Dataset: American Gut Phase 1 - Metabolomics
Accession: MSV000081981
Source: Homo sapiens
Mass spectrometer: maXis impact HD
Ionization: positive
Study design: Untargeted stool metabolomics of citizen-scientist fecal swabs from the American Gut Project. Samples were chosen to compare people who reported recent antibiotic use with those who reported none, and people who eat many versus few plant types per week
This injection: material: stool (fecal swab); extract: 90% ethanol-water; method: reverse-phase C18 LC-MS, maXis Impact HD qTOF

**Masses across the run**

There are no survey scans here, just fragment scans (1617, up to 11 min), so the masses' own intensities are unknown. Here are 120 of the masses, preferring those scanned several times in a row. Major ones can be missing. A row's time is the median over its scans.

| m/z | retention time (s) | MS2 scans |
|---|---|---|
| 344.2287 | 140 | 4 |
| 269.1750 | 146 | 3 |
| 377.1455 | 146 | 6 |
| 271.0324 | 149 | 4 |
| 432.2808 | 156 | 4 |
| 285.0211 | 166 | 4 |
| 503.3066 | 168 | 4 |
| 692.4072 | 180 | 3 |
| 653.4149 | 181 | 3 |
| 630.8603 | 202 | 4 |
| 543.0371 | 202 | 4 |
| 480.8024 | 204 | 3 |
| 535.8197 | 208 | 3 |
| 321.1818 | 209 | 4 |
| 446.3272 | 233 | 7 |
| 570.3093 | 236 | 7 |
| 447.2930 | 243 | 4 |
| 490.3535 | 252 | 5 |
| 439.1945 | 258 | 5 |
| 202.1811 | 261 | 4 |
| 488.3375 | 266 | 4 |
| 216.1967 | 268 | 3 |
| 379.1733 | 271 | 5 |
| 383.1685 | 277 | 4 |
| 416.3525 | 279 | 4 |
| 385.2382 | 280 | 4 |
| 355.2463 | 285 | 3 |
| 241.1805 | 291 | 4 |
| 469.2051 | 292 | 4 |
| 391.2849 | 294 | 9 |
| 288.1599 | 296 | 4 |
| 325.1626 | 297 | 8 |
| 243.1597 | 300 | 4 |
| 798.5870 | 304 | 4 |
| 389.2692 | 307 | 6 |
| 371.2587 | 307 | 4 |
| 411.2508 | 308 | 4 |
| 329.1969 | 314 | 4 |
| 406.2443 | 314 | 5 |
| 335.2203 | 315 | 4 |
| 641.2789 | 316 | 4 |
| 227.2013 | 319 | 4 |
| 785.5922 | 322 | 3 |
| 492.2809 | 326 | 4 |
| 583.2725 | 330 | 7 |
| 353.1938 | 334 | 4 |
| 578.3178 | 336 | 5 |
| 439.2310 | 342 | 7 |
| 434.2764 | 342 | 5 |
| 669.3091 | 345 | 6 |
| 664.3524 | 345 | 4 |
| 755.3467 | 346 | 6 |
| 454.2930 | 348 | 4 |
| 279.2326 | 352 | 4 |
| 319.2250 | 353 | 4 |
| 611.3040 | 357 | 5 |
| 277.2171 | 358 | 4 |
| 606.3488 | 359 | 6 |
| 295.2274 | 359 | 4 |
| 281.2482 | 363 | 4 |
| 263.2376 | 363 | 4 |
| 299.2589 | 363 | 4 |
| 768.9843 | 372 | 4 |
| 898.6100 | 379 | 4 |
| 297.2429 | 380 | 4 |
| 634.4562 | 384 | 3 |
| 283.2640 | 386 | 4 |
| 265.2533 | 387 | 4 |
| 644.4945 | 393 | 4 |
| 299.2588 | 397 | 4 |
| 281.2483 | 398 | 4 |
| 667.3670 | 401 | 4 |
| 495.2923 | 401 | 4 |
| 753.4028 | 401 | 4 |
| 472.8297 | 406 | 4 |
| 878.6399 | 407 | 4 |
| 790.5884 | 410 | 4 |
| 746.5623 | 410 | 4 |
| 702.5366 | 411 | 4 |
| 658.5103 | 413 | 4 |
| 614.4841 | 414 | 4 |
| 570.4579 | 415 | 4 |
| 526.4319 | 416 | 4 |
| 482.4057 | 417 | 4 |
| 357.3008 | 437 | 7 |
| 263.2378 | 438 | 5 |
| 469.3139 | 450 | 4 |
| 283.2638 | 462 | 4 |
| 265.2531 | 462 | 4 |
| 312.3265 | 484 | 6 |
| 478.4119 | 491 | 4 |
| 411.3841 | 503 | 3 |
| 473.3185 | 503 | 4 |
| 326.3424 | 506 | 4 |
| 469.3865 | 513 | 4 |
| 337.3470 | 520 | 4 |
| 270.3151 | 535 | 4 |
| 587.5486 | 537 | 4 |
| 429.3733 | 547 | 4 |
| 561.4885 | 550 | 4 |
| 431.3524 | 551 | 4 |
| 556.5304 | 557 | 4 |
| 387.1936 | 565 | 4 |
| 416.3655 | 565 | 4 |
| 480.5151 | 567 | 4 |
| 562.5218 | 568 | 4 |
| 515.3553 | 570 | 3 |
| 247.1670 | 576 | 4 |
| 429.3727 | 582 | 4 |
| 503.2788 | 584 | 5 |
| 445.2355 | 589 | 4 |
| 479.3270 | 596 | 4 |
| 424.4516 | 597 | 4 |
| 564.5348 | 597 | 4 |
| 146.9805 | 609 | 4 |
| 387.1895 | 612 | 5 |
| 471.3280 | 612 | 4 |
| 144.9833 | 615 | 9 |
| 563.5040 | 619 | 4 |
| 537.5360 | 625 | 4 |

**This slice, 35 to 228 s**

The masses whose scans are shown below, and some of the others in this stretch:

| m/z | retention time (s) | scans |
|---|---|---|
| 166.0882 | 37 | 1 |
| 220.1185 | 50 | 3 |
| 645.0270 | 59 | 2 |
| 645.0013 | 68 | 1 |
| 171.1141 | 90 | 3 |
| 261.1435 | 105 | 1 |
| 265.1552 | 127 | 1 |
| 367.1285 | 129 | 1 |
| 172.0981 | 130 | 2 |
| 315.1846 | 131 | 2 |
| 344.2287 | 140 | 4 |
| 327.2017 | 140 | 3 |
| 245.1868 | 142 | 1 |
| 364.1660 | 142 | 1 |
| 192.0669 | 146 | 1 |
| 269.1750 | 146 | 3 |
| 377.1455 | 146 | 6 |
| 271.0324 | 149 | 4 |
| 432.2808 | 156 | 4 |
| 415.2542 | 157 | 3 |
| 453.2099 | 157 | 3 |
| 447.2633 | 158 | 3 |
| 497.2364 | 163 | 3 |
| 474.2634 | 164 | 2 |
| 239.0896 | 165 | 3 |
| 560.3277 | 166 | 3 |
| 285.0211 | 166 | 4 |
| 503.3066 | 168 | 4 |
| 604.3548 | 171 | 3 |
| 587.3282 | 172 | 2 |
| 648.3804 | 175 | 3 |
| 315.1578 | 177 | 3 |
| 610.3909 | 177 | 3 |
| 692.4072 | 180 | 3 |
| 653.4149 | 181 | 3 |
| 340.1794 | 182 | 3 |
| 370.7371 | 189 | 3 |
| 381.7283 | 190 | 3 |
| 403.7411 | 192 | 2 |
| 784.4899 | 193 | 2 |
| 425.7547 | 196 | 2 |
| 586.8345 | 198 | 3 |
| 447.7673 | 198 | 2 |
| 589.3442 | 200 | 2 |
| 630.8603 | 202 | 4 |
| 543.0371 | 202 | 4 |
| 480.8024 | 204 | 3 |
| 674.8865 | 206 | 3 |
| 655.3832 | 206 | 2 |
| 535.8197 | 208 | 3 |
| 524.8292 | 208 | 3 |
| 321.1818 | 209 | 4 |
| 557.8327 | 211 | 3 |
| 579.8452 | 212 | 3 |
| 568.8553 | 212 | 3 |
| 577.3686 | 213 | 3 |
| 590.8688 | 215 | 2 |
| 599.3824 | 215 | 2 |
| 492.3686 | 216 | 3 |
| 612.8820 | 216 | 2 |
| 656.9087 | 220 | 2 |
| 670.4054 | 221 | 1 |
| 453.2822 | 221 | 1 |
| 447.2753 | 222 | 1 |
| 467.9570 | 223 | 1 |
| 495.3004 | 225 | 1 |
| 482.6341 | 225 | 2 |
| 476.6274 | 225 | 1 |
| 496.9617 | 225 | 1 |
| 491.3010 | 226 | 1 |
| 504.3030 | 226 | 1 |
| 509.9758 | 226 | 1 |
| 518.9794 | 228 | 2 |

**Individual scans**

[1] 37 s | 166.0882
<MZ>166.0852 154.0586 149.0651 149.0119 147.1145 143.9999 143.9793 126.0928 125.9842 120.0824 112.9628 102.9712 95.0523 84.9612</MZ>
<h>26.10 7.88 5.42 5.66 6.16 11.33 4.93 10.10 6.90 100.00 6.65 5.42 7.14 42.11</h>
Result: Mass differences fit CH2O2 to 120.0824. Low-mass fragments fit 126.0928 C7H12NO+, 120.0824 C8H10N+. Formula: undetermined. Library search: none.

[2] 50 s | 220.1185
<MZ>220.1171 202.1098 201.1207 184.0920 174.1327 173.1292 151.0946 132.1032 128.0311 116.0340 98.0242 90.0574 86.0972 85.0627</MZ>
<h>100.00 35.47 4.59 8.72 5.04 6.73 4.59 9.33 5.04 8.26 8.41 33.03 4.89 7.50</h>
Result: Mass differences fit H2O to 202.1098. Low-mass fragments fit 132.1032 C6H14NO2+, 86.0972 C5H12N+. Formula: undetermined. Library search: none.

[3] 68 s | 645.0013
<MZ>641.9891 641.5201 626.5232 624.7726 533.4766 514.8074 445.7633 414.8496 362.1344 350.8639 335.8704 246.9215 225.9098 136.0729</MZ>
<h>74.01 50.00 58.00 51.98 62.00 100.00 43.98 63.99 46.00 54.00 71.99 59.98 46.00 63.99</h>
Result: Reads as inorganic or metal-containing ion. (p = 0.65)

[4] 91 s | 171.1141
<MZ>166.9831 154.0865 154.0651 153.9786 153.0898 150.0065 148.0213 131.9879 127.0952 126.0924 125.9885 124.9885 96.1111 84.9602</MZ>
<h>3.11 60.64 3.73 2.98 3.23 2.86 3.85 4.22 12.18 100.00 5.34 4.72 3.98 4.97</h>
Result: Mass differences fit CH3NO to 126.0924. Low-mass fragments fit 126.0924 C7H12NO+. Formula: undetermined. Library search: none.

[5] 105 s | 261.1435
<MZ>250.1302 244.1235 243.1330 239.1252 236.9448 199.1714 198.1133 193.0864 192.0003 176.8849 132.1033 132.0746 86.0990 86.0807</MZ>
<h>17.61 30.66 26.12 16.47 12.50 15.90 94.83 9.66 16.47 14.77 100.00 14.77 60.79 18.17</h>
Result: The ion is C11H21N2O5+. A better scan would help confirm this.

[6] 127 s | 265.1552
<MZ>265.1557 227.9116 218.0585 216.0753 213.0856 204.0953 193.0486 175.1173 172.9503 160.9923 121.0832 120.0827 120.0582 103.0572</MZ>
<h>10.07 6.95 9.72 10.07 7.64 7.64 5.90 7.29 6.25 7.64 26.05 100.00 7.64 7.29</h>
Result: The ion is C14H21N2O3+. Much of the strong signal is not assigned to this ion.

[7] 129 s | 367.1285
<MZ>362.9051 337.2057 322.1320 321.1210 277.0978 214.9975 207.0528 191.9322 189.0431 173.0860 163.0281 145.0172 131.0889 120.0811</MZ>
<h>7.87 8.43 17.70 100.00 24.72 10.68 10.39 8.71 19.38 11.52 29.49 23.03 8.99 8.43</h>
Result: Likely formula C18H17F3N2O3 ([M+H]+, ion C18H18F3N2O3+). A better scan would help confirm this. (p = 0.80).
Structure candidates for C18H17F3N2O3 [M+H]+, most likely first: 0.25 Ridogrel, O=C(O)CCCCON=C(c1cccnc1)c1cccc(C(F)(F)F)c1; 0.75 other

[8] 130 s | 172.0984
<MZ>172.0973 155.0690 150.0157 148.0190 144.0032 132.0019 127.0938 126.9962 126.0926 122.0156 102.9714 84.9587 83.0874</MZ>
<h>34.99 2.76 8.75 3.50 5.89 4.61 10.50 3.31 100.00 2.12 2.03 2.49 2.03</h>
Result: Mass differences fit CH2O2 to 126.0926. Low-mass fragments fit 126.0926 C7H12NO+. Formula: undetermined. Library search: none.

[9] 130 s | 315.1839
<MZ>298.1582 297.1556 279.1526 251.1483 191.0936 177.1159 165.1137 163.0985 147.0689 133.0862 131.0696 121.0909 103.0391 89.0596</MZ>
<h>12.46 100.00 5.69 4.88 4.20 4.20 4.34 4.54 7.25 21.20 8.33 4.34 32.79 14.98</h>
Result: Likely magnesium adduct ion: MgC15H31O3S+. (p = 0.50)

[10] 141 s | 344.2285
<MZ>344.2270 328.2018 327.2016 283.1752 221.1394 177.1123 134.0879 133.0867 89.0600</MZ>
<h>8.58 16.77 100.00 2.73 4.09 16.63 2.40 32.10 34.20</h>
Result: The ion is C14H34NO8+. A better scan would help confirm this.

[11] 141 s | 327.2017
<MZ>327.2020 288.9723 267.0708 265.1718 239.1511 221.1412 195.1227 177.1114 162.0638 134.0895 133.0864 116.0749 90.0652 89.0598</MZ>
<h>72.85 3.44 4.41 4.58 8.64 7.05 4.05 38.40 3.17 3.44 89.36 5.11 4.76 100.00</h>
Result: Best structure, with high confidence: heptaethylene glycol, OCCOCCOCCOCCOCCOCCOCCO (C14H30O8, [M+H]+). A better scan would help confirm this. (p = 0.93).
Structure candidates for C14H30O8 [M+H]+, most likely first: 0.93 heptaethylene glycol, OCCOCCOCCOCCOCCOCCOCCO; 0.07 other

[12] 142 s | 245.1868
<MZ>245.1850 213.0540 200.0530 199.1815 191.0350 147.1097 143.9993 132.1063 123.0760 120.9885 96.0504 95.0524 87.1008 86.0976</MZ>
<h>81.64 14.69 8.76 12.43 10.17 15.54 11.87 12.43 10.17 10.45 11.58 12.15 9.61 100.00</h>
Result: Mass differences fit CH2O2 to 199.1815. Low-mass fragments fit 86.0976 C5H12N+. Ranked ion formulas (unconfirmed): C12H25N2O3+ 0.19. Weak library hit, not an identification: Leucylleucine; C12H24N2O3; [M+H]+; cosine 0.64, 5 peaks.

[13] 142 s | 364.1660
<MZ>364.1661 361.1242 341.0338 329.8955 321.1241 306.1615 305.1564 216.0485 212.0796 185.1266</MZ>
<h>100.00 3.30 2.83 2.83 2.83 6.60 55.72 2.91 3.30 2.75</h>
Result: Tentative composition C21H22N3O3+. A better scan would help confirm this.

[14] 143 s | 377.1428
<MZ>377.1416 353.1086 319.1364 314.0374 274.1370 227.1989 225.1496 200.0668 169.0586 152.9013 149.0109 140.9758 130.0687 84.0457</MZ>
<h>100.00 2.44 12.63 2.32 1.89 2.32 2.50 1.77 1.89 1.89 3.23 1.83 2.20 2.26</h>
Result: Low-mass fragments fit 84.0457 C4H6NO+. Formula: undetermined. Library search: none.

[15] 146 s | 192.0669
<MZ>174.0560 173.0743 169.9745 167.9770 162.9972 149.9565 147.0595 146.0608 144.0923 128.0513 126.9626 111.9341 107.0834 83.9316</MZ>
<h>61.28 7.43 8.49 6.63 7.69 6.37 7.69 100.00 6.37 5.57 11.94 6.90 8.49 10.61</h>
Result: Tentatively (2-oxo-2,3-dihydro-1H-indol-3-yl)acetic acid, O=C(O)CC1C(O)=Nc2ccccc21 (C10H9NO3, [M+H]+). A better scan would help confirm this. (p = 0.54).
Structure candidates for C10H9NO3 [M+H]+, most likely first: 0.54 (2-oxo-2,3-dihydro-1H-indol-3-yl)acetic acid, O=C(O)CC1C(O)=Nc2ccccc21; 0.04 5-hydroxyindole-3-acetic acid, O=C(O)Cc1c[nH]c2ccc(O)cc12; 0.42 other

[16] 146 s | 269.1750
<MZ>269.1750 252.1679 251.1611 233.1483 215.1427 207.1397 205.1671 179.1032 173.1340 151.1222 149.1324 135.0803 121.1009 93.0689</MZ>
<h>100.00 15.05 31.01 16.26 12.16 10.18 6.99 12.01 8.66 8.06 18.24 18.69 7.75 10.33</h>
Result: Formula: undetermined. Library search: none.

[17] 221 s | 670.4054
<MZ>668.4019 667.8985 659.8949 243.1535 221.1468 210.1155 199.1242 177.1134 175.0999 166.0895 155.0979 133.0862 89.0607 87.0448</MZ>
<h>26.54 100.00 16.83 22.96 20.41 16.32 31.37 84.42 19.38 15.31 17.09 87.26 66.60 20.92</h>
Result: Tentative composition C31H60NO14+. A better scan would help confirm this.

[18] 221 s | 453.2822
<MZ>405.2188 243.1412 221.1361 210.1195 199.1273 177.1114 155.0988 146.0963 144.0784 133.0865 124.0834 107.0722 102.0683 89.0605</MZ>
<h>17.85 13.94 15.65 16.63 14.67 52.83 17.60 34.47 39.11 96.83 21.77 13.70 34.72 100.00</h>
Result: Low-mass fragments fit 89.0605 C4H9O2+. Formula: undetermined. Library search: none.

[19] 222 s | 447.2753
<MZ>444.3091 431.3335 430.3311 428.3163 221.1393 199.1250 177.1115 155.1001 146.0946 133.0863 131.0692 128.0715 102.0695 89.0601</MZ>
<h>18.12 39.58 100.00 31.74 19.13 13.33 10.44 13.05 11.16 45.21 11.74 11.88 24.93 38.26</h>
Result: Tentative composition C26H39O6+. A better scan would help confirm this. Much of the strong signal is not assigned to this ion.

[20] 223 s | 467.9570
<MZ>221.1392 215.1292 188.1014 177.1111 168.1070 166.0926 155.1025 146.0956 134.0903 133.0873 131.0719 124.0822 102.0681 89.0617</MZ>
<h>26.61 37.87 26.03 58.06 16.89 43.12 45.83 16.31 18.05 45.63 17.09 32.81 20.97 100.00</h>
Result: Low-mass fragments fit 133.0873 C6H13O3+, 131.0719 C6H11O3+. Formula: undetermined. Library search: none.

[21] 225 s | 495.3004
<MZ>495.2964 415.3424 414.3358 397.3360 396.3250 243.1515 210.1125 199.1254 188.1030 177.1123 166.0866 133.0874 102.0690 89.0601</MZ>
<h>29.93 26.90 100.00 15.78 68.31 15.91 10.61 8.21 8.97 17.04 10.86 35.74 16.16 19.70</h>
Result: Low-mass fragments fit 133.0874 C6H13O3+, 89.0601 C4H9O2+. Formula: undetermined. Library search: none.

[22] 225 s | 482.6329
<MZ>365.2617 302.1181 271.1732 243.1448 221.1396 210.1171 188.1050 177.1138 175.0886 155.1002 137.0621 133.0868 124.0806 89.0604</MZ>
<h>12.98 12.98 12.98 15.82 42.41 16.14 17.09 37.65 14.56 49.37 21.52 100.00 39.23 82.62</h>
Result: Low-mass fragments fit 133.0868 C6H13O3+, 89.0604 C4H9O2+. Formula: undetermined. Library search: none.

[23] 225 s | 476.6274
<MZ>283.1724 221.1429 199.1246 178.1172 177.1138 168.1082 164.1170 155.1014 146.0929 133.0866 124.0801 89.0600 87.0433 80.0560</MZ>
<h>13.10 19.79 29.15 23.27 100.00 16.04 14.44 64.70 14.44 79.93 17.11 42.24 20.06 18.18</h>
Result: Low-mass fragments fit 146.0929 C5H12N3O2+, 89.0600 C4H9O2+. Formula: undetermined. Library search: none.

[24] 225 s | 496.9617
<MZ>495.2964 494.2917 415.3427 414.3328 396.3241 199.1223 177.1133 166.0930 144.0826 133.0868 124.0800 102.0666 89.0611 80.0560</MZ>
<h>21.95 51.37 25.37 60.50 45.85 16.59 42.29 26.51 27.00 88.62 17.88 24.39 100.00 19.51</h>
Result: Low-mass fragments fit 133.0868 C6H13O3+, 102.0666 C3H8N3O+, 89.0611 C4H9O2+. Formula: undetermined. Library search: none.

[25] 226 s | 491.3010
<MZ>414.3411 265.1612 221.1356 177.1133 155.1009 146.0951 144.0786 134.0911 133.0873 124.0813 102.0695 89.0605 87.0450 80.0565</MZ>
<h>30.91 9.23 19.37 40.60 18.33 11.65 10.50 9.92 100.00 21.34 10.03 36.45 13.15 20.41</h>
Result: Tentative composition C28H43O7+. This ion alone may not settle the call. (p = 0.68)

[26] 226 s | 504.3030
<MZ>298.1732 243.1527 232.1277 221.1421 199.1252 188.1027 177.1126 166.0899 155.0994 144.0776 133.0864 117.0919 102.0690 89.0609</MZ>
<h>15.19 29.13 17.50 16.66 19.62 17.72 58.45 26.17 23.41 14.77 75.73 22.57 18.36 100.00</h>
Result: Tentative composition C21H46NO12+. A better scan would help confirm this. (p = 0.80)

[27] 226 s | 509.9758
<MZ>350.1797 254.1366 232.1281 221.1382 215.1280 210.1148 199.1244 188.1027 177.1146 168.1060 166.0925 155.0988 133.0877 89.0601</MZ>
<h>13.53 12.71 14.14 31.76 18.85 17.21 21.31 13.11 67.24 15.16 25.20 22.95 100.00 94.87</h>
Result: Low-mass fragments fit 89.0601 C4H9O2+. Formula: undetermined. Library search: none.

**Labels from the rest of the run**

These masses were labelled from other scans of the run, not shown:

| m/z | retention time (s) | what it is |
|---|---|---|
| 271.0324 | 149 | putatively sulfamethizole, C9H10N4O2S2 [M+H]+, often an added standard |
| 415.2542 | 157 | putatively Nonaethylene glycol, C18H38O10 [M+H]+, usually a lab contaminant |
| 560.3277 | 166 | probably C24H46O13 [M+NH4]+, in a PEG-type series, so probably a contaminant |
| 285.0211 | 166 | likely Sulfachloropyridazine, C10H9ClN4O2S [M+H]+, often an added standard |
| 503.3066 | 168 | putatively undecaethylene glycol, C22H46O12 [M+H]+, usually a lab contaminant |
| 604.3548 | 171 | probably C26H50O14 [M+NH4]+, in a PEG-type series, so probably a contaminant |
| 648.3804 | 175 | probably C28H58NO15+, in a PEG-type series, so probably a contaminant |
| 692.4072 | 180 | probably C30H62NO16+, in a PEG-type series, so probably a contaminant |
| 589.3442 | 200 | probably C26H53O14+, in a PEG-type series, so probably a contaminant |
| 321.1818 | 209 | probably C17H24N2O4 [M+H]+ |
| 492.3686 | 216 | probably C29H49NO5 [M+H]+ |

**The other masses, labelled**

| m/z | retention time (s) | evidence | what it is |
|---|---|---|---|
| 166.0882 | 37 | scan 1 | unlabelled |
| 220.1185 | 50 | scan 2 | unlabelled |
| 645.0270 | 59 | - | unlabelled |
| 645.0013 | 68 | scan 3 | probably an inorganic or metal-containing ion |
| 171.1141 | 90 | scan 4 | unlabelled |
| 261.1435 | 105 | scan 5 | probably C11H21N2O5+ |
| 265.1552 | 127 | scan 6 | probably C14H21N2O3+ (the spectrum may be mixed) |
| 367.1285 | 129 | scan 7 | probably C18H17F3N2O3 [M+H]+ |
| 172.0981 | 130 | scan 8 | unlabelled |
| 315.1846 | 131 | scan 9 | probably a magnesium adduct ion |
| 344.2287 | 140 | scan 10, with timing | probably [M+NH4]+ of the molecule that gives 327.2017 (likely heptaethylene glycol), usually a lab contaminant |
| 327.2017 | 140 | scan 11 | likely heptaethylene glycol, C14H30O8 [M+H]+, usually a lab contaminant |
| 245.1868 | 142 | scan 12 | unlabelled |
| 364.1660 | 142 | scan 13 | tentatively C21H22N3O3+ |
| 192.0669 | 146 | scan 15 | tentatively (2-oxo-2,3-dihydro-1H-indol-3-yl)acetic acid, C10H9NO3 [M+H]+ |
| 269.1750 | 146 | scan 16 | unlabelled |
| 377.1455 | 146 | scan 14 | unlabelled |
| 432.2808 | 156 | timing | probably [M+NH4]+ of the molecule that gives 415.2542 (putatively Nonaethylene glycol), usually a lab contaminant |
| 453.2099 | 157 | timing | probably [M+K]+ of the molecule that gives 415.2542 (putatively Nonaethylene glycol), usually a lab contaminant |
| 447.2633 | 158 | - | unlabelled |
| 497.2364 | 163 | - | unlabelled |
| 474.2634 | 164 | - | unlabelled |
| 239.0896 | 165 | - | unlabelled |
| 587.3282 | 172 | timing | probably [M+H]+ of the molecule that gives 604.3548 (C26H50O14), in a PEG-type series, so probably a contaminant |
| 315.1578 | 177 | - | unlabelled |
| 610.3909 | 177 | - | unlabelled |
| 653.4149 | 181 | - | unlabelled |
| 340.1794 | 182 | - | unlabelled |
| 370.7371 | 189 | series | probably a PEG-type polymer or detergent, one of a series with steps of C2H4O |
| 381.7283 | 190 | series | probably a PEG-type polymer or detergent, one of a series with steps of C2H4O |
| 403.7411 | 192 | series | probably a PEG-type polymer or detergent, one of a series with steps of C2H4O |
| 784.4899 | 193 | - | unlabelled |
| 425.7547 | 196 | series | probably a PEG-type polymer or detergent, one of a series with steps of C2H4O |
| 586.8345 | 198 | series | probably a PEG-type polymer or detergent, one of a series with steps of C2H4O |
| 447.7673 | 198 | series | probably a PEG-type polymer or detergent, one of a series with steps of C2H4O |
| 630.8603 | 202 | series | probably a PEG-type polymer or detergent, one of a series with steps of C2H4O |
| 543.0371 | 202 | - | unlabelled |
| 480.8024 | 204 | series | probably a PEG-type polymer or detergent, one of a series with steps of C2H4O |
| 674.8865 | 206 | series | probably a PEG-type polymer or detergent, one of a series with steps of C2H4O |
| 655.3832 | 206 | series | probably a PEG-type polymer or detergent, one of a series with steps of C2H4O |
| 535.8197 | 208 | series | probably a PEG-type polymer or detergent, one of a series with steps of C2H4O |
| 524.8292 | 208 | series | probably a PEG-type polymer or detergent, one of a series with steps of C2H4O |
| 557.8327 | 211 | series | probably a PEG-type polymer or detergent, one of a series with steps of C2H4O |
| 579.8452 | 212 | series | probably a PEG-type polymer or detergent, one of a series with steps of C2H4O |
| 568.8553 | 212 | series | probably a PEG-type polymer or detergent, one of a series with steps of C2H4O |
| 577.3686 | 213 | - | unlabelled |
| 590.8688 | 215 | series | probably a PEG-type polymer or detergent, one of a series with steps of C2H4O |
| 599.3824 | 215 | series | probably a PEG-type polymer or detergent, one of a series with steps of C2H4O |
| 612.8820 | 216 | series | probably a PEG-type polymer or detergent, one of a series with steps of C2H4O |
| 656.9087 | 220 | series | probably a PEG-type polymer or detergent, one of a series with steps of C2H4O |
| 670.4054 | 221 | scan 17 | tentatively C31H60NO14+ |
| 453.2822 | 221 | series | probably a PEG-type polymer or detergent, one of a series with steps of C2H4O |
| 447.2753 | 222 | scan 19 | tentatively C26H39O6+ (the spectrum may be mixed) |
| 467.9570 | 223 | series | probably a PEG-type polymer or detergent, one of a series with steps of C2H4O |
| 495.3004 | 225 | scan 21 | unlabelled |
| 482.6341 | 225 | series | probably a PEG-type polymer or detergent, one of a series with steps of C2H4O |
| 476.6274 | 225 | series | probably a PEG-type polymer or detergent, one of a series with steps of C2H4O |
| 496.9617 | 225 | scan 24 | unlabelled |
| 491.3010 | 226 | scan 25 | tentatively C28H43O7+, in a PEG-type series, so probably a contaminant |
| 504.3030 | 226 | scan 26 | tentatively C21H46NO12+ |
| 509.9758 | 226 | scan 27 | unlabelled |
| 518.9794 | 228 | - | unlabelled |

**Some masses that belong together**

- At 140 s, 2 masses probably come from one molecule, likely heptaethylene glycol (C14H30O8), usually a lab contaminant: 327.2017 [M+H]+ and 344.2287 [M+NH4]+.
- At 157 s, 3 masses probably come from one molecule, putatively Nonaethylene glycol (C18H38O10), usually a lab contaminant: 415.2542 [M+H]+, 432.2808 [M+NH4]+ and 453.2099 [M+K]+.
- At 171 s, 2 masses probably come from one molecule, C26H50O14, in a PEG-type series, so probably a contaminant: 604.3548 [M+NH4]+ and 587.3282 [M+H]+.